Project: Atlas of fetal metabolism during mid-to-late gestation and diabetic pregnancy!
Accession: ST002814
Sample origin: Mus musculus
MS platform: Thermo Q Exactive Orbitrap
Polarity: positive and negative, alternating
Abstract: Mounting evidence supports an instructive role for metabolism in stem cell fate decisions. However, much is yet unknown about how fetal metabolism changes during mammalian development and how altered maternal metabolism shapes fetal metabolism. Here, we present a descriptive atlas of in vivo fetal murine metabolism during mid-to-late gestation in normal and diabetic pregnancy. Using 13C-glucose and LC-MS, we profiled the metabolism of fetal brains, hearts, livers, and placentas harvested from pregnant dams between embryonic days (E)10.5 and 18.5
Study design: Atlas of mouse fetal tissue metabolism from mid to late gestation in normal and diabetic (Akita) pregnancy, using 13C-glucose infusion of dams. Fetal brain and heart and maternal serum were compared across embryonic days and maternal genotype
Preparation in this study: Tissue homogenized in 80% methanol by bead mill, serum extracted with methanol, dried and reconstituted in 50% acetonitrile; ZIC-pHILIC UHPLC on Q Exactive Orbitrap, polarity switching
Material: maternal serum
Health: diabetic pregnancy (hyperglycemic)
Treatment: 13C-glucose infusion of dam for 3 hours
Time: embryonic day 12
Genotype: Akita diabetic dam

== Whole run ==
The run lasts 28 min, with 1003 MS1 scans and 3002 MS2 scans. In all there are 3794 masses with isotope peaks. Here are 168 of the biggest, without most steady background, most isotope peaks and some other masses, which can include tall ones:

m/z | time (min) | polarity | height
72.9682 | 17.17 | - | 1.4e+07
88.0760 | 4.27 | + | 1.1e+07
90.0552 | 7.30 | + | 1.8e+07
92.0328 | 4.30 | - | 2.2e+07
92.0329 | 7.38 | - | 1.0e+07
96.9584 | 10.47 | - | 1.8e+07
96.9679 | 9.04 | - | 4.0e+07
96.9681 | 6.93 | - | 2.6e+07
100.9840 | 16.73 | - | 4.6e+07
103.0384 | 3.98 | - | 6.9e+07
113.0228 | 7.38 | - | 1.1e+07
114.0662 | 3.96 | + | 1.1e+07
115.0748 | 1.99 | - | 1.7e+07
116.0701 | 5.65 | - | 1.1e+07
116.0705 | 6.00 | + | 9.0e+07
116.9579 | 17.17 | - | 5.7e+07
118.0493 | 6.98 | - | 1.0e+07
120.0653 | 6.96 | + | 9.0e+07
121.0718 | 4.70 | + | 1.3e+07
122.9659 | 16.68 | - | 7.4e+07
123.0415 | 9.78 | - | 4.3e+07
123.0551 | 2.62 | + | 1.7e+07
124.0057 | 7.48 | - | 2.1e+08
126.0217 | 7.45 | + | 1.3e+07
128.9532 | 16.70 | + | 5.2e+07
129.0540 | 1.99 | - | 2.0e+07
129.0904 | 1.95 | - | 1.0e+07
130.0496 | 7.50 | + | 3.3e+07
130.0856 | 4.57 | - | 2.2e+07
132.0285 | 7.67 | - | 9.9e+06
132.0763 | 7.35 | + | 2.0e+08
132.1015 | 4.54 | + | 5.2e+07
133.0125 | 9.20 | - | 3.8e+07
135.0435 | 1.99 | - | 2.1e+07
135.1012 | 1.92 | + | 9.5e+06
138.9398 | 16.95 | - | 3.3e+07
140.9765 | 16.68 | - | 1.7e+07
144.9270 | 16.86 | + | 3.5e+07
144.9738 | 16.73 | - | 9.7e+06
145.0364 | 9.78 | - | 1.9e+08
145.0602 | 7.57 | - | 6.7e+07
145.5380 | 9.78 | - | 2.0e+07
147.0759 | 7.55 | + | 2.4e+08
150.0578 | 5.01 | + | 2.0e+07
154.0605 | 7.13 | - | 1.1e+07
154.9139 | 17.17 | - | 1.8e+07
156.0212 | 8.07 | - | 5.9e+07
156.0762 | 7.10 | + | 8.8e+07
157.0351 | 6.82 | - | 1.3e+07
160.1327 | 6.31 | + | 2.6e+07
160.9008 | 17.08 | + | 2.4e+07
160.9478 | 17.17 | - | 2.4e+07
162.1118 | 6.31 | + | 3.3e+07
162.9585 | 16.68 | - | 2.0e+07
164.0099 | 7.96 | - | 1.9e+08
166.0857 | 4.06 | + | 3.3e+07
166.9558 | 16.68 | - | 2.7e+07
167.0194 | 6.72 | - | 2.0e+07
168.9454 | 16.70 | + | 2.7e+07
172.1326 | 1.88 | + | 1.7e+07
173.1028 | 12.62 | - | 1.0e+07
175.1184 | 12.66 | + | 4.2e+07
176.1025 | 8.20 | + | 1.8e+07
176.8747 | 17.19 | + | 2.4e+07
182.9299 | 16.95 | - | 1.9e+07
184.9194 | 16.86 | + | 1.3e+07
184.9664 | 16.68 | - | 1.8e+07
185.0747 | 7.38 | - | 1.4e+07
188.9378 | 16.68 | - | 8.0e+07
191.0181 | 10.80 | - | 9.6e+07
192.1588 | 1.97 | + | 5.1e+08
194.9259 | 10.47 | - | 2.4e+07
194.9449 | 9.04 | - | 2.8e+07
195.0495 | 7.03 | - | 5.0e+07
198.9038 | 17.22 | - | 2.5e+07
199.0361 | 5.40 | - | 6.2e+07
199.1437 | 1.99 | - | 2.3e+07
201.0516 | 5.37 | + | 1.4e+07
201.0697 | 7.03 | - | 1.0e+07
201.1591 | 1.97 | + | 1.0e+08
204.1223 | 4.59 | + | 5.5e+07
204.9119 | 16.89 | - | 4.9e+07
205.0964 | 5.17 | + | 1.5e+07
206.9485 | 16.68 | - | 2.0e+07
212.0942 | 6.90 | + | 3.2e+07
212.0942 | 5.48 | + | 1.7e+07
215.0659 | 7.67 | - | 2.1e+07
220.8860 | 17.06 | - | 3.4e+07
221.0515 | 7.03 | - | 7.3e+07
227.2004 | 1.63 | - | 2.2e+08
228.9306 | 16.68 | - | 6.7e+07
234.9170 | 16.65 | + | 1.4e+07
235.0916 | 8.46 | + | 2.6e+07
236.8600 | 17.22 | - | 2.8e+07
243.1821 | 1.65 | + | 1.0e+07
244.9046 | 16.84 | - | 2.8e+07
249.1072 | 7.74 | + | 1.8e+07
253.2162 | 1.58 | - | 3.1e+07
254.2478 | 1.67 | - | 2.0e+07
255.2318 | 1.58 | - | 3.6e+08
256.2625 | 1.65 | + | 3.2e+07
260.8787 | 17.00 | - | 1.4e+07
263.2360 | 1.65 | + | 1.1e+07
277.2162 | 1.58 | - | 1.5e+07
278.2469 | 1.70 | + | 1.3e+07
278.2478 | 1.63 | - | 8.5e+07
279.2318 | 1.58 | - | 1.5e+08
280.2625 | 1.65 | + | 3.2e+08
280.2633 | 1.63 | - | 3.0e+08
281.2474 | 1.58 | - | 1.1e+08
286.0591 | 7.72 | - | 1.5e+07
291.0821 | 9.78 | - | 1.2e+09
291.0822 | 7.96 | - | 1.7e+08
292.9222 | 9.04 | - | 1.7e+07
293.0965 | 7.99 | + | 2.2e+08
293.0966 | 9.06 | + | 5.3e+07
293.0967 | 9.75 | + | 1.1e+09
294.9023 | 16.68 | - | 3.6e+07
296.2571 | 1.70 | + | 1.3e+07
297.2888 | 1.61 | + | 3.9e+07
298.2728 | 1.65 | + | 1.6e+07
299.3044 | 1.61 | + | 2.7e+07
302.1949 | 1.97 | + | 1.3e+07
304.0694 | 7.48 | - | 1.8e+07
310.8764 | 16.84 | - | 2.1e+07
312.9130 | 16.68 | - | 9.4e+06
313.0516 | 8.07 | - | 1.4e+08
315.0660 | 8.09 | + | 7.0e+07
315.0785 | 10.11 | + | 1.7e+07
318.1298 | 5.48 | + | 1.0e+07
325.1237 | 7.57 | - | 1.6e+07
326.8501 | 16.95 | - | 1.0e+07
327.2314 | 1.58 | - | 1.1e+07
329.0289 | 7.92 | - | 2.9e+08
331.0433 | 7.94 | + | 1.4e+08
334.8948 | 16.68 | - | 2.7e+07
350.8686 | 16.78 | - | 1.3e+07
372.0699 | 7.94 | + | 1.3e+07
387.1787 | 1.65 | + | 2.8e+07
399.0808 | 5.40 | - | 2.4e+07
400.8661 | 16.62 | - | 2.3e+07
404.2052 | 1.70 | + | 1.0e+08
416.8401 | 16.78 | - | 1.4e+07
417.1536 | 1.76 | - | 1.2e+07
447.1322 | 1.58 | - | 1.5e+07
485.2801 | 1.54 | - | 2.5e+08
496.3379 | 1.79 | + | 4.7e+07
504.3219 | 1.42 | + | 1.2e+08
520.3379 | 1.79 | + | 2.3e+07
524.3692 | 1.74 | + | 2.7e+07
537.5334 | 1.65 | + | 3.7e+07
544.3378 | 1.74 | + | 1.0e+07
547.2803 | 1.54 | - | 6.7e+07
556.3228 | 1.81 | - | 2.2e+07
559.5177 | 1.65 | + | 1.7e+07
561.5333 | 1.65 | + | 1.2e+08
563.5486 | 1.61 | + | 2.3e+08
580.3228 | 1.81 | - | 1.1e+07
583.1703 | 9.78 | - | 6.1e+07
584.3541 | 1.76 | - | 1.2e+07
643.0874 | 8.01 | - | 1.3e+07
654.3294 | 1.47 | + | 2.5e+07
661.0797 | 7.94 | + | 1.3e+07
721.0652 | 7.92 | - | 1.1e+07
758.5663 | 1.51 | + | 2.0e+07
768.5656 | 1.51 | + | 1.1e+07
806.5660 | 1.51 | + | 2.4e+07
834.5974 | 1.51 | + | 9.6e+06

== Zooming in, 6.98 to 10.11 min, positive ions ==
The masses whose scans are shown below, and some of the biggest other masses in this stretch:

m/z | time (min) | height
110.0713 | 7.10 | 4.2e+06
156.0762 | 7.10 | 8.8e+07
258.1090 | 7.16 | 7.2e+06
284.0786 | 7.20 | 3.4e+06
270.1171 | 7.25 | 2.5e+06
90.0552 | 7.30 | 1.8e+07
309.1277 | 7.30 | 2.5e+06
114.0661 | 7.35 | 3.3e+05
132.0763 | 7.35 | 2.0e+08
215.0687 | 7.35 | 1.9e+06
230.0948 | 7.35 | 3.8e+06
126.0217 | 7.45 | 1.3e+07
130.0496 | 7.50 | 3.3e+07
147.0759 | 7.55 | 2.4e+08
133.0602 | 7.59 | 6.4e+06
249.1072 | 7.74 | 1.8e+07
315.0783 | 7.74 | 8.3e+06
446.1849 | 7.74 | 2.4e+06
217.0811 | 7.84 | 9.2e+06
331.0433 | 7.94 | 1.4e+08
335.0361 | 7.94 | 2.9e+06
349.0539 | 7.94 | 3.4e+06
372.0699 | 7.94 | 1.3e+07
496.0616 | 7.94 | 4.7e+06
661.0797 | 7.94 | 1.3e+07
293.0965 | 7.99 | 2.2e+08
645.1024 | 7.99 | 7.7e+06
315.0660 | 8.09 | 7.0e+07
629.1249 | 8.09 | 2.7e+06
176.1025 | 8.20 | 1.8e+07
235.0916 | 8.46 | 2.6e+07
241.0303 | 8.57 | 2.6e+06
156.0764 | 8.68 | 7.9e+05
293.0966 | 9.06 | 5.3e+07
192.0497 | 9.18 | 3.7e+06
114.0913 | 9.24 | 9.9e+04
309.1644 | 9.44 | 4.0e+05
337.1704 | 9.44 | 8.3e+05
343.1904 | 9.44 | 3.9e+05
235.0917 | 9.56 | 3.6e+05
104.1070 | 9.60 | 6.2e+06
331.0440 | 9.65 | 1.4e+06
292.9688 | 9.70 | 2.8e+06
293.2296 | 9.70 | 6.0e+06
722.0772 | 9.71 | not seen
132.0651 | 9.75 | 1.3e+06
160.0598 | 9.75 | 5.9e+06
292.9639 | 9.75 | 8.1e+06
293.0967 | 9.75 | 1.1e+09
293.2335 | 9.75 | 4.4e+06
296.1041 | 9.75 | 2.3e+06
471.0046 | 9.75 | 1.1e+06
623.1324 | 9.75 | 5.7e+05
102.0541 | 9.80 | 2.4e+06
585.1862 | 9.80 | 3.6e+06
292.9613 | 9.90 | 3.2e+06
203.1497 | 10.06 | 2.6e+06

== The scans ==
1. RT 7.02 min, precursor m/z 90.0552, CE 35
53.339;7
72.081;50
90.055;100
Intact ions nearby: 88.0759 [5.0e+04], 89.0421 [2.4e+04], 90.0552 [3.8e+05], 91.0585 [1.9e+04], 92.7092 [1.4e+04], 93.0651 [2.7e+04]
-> The ion is C3H8NO2+. This scan alone may not settle the call.

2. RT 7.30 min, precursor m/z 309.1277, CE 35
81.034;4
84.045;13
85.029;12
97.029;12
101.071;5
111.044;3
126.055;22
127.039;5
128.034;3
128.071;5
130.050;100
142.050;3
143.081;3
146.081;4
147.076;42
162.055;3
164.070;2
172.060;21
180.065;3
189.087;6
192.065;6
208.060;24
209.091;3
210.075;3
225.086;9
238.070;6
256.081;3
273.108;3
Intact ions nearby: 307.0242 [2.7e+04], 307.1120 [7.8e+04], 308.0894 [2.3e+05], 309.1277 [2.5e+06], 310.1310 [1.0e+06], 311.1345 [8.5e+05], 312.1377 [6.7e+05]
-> Precursor loses C6H10O5 to 147.076. Low-mass fragments fit 147.076 C5H11N2O3+, 130.050 C5H8NO3+, 101.071 C4H9N2O+, 85.029 C4H5O2+, 84.045 C4H6NO+. No formula scored well. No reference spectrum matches.

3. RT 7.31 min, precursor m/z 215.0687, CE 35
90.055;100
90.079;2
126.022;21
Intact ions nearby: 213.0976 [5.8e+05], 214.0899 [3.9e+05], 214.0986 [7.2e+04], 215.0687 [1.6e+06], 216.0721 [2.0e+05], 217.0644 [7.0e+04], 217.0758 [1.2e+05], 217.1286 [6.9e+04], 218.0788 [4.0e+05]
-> Low-mass fragments fit 90.055 C3H8NO2+. Formula candidates: C5H15N2O5S+, score 0.11. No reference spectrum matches.

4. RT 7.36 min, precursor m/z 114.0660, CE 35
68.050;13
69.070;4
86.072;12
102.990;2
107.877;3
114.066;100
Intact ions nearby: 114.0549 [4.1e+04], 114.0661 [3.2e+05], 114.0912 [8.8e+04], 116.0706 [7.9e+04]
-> Precursor loses CO to 86.072. Ion C4H8N3O+, likely [M+H]+ of C4H7N3O; structure open.

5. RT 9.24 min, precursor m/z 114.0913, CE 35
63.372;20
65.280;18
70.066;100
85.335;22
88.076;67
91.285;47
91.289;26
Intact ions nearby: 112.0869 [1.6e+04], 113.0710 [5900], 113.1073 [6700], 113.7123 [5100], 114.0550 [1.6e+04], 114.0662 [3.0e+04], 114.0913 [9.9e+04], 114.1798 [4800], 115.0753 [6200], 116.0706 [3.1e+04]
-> Peaks explained: 88.076 C4H10NO+, 70.066 C4H8N+. Ion C6H12NO+, likely [M+H]+ of C6H11NO; structure open. Confidence 0.86.
Chance of each structure for C6H13NO2 [M+H-H2O]+:
4-(2-Hydroxyethyl)morpholine, OCCN1CCOCC1: 16%
none of these: 84%

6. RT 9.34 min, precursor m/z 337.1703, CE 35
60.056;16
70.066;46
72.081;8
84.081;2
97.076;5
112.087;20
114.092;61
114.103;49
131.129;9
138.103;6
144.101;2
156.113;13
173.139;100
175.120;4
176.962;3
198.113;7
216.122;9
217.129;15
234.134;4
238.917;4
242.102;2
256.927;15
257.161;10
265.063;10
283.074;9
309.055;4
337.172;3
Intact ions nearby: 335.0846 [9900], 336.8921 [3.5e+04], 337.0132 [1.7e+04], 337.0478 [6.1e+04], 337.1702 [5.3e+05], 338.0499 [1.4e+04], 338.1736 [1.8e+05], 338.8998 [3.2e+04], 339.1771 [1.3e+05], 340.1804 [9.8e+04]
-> Low-mass fragments fit 131.129 C5H15N4+, 114.092 C6H12NO+, 72.081 C4H10N+, 70.066 C4H8N+. No formula scored well. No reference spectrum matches.

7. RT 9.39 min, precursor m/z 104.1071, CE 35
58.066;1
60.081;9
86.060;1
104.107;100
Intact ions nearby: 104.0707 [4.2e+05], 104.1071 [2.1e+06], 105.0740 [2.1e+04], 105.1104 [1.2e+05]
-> Precursor loses C2H6O to 58.066. Likely Choline, C[N+](C)(C)CCO (C5H14NO, [M]+). Confidence 0.89. Class: Organonitrogen compounds.
Chance of each structure for C5H14NO [M]+:
Choline, C[N+](C)(C)CCO: 89%
none of these: 11%

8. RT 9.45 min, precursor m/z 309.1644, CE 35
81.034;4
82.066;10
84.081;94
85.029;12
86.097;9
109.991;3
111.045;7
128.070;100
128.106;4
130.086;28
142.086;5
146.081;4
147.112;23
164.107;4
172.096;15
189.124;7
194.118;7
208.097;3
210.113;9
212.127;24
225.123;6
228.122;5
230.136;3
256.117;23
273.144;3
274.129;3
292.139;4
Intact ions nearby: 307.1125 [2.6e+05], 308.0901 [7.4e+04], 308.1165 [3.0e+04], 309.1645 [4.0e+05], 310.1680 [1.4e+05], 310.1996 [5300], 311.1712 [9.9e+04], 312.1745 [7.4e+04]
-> Precursor loses C6H10O5 to 147.112. Low-mass fragments fit 147.112 C6H15N2O2+, 86.097 C5H12N+, 85.029 C4H5O2+, 84.081 C5H10N+, 82.066 C5H8N+. No formula scored well. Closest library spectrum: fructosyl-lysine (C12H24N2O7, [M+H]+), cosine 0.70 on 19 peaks; too weak to name it.

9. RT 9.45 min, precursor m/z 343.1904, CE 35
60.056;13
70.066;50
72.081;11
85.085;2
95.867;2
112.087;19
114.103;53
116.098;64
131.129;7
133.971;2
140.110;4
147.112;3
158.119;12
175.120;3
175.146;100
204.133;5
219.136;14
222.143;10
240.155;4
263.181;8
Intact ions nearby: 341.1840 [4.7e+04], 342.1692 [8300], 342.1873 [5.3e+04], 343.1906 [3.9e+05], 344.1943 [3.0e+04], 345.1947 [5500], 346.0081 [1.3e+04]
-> Low-mass fragments fit 131.129 C5H15N4+, 72.081 C4H10N+, 70.066 C4H8N+. No formula scored well. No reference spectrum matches.

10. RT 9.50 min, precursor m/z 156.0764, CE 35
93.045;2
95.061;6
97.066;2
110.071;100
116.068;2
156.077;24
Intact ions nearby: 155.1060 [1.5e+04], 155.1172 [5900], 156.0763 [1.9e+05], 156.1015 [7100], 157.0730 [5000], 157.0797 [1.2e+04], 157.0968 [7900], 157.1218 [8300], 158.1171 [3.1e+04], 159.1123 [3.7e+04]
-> Precursor loses CH2O2 to 110.071. Assigned product ions: 110.071 C5H8N3+, 95.061 C5H7N2+. Likely histidine, NC(Cc1c[nH]cn1)C(=O)O (C6H9N3O2, [M+H]+). Confidence 0.90.
Chance of each structure for C6H9N3O2 [M+H]+:
histidine, NC(Cc1c[nH]cn1)C(=O)O: 90%
none of these: 10%

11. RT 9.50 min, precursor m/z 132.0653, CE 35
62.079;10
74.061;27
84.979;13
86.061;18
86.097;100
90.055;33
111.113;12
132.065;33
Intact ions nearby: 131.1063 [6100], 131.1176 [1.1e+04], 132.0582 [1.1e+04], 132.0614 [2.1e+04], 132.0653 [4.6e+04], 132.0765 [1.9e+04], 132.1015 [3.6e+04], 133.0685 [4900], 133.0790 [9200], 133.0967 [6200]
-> Precursor loses C2H2O to 90.055. The ion is C5H10NO3+. Possibly formed in the source. The spectrum may be mixed.

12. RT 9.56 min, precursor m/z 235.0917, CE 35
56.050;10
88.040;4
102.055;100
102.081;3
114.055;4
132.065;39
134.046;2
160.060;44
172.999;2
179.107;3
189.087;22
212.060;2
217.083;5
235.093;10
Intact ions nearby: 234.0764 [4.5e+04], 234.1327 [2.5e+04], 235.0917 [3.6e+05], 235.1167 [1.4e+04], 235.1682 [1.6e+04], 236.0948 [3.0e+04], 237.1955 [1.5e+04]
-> Precursor loses CH2O2 to 189.087, C2H5NO2 to 160.060. Likely Ethylenediaminetriacetic acid, O=C(O)CNCCN(CC(=O)O)CC(=O)O (C8H14N2O6, [M+H]+). Confidence 0.71. Class: Carboxylic acids and derivatives.
Chance of each structure for C8H14N2O6 [M+H]+:
Ethylenediaminetriacetic acid, O=C(O)CNCCN(CC(=O)O)CC(=O)O: 71%
none of these: 29%

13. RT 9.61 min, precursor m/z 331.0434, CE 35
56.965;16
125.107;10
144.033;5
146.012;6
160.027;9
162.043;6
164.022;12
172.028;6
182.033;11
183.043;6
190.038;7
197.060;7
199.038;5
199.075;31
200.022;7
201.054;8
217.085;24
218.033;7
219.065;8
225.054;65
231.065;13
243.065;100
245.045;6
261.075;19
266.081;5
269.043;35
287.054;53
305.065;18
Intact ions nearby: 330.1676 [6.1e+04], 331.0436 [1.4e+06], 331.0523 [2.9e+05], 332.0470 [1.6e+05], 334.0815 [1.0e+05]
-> Precursor loses CO2 to 287.054. Low-mass fragments fit 125.107 C7H13N2+. No formula scored well. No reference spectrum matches.

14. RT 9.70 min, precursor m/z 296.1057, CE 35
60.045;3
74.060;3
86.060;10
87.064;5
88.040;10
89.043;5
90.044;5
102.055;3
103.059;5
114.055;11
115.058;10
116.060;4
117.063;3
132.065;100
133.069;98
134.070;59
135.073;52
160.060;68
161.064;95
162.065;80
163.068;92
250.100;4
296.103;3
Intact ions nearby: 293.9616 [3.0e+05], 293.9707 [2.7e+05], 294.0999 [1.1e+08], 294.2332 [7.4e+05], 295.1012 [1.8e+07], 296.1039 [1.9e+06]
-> Low-mass fragments fit 132.065 C5H10NO3+, 114.055 C5H8NO2+, 88.040 C3H6NO2+, 86.060 C4H8NO+. No formula scored well. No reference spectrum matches.

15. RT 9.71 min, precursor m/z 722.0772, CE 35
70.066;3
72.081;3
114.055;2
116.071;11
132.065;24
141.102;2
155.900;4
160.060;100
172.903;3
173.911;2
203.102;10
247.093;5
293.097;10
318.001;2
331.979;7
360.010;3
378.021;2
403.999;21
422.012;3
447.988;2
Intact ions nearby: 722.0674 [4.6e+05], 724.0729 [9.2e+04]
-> Low-mass fragments fit 132.065 C5H10NO3+, 116.071 C5H10NO2+. No formula scored well. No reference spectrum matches.

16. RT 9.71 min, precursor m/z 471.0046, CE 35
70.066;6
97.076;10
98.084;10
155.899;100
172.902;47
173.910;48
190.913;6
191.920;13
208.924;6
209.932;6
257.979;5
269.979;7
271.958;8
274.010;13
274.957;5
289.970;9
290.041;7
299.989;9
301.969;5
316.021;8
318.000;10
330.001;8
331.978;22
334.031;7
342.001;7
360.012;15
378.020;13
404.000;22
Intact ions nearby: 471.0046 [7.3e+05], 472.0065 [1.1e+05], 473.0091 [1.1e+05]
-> Low-mass fragments fit 97.076 C5H9N2+, 70.066 C4H8N+. No formula scored well. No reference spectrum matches.

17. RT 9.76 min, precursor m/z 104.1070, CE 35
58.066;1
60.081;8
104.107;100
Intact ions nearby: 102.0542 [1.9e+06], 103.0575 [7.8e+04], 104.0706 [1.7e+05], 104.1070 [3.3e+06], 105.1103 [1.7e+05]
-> Tentative composition C5H14NO+. Confidence 0.70.

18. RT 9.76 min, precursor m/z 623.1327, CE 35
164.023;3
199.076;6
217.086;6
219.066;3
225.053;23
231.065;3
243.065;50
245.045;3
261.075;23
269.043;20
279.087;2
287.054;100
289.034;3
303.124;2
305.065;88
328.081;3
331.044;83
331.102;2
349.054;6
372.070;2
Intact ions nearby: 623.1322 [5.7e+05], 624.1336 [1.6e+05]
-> Formula candidates: C38H23O9+, score 0.31. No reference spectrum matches.

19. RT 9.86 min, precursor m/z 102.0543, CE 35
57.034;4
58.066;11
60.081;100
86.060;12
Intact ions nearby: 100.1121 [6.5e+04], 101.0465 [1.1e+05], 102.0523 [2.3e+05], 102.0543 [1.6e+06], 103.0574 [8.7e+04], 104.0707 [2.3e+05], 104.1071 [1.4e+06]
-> Precursor loses CO2 to 58.066. Tentative composition C4H8NO2+. Much of the strong signal is not assigned to this ion.

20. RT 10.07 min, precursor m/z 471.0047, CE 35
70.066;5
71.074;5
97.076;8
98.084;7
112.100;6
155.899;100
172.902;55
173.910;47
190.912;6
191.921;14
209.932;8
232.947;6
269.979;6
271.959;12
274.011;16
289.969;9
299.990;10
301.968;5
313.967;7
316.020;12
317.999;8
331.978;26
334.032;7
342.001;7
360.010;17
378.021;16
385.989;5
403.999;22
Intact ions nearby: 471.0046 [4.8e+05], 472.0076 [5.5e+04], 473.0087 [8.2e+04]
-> Low-mass fragments fit 97.076 C5H9N2+, 70.066 C4H8N+. No formula scored well. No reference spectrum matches.

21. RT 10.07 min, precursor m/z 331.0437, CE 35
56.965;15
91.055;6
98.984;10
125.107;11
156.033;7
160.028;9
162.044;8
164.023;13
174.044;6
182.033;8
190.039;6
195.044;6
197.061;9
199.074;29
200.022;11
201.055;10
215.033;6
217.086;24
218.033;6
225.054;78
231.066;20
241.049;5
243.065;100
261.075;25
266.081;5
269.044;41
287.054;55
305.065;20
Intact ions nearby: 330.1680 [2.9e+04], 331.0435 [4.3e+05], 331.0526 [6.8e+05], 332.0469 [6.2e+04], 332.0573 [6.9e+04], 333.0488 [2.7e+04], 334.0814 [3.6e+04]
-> Precursor loses CO2 to 287.054. Low-mass fragments fit 125.107 C7H13N2+, 91.055 C7H7+. No formula scored well. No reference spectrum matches. The spectrum may be mixed.

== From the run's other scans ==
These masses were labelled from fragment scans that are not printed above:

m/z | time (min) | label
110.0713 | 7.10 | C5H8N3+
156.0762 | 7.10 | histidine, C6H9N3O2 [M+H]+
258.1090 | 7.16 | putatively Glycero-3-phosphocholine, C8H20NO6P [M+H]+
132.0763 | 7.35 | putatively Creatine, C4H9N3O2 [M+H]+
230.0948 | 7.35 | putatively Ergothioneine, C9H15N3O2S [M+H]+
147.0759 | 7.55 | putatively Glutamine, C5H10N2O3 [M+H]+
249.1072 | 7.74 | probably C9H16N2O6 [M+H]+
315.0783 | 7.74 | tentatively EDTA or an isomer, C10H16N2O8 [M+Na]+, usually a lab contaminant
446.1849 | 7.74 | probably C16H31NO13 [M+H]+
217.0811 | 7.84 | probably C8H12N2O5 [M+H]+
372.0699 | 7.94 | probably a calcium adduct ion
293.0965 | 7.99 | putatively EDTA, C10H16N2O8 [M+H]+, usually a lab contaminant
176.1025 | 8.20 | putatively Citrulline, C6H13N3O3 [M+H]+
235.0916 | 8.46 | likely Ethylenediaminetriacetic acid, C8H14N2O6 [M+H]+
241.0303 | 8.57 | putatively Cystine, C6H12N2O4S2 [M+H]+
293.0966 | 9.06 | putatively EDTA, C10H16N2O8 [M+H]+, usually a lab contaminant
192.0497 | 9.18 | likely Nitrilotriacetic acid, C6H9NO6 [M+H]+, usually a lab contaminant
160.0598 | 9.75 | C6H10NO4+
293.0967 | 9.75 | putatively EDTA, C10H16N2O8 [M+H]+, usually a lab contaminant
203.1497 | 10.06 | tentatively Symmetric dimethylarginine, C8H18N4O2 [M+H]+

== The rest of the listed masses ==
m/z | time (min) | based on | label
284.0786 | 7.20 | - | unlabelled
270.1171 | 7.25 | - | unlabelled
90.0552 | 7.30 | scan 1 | probably C3H8NO2+
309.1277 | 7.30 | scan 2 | unlabelled
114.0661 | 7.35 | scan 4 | probably C4H7N3O [M+H]+
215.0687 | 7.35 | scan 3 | unlabelled
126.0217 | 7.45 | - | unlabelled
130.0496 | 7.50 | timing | probably [M+H-NH3]+ of the molecule that gives 147.0759 (putatively Glutamine)
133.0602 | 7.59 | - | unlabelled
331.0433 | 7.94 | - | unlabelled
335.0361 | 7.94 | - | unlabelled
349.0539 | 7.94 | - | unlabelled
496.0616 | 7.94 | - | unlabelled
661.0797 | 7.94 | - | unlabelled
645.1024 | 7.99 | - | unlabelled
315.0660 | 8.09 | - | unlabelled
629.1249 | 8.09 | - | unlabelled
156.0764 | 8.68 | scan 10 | likely histidine, C6H9N3O2 [M+H]+
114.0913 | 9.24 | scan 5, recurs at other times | probably C6H11NO [M+H]+ (perhaps background, or a peak's tail)
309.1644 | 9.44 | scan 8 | unlabelled
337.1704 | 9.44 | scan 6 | unlabelled
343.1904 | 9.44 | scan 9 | unlabelled
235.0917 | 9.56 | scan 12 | likely Ethylenediaminetriacetic acid, C8H14N2O6 [M+H]+
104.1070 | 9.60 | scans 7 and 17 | likely Choline, C5H14NO [M]+
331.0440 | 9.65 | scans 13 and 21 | unlabelled
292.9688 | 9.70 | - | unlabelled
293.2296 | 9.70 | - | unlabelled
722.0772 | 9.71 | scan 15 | unlabelled
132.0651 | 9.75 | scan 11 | probably C5H10NO3+ (the spectrum may be mixed)
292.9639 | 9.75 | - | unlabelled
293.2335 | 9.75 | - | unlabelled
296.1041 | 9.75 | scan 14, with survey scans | probably an isotope peak of 293.0967
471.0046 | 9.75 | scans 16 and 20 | unlabelled
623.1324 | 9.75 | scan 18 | unlabelled
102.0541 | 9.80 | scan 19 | tentatively C4H8NO2+ (the spectrum may be mixed)
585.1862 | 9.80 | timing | probably [2M+H]+ of the molecule that gives 293.0967 (putatively EDTA), usually a lab contaminant
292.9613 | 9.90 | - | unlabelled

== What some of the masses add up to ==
- At 7.55 min, 2 masses probably come from one molecule, putatively Glutamine (C5H10N2O3): 147.0759 [M+H]+ and 130.0496 [M+H-NH3]+.
- At 9.75 min, 2 masses probably come from one molecule, putatively EDTA (C10H16N2O8), usually a lab contaminant: 293.0967 [M+H]+ and 585.1862 [2M+H]+.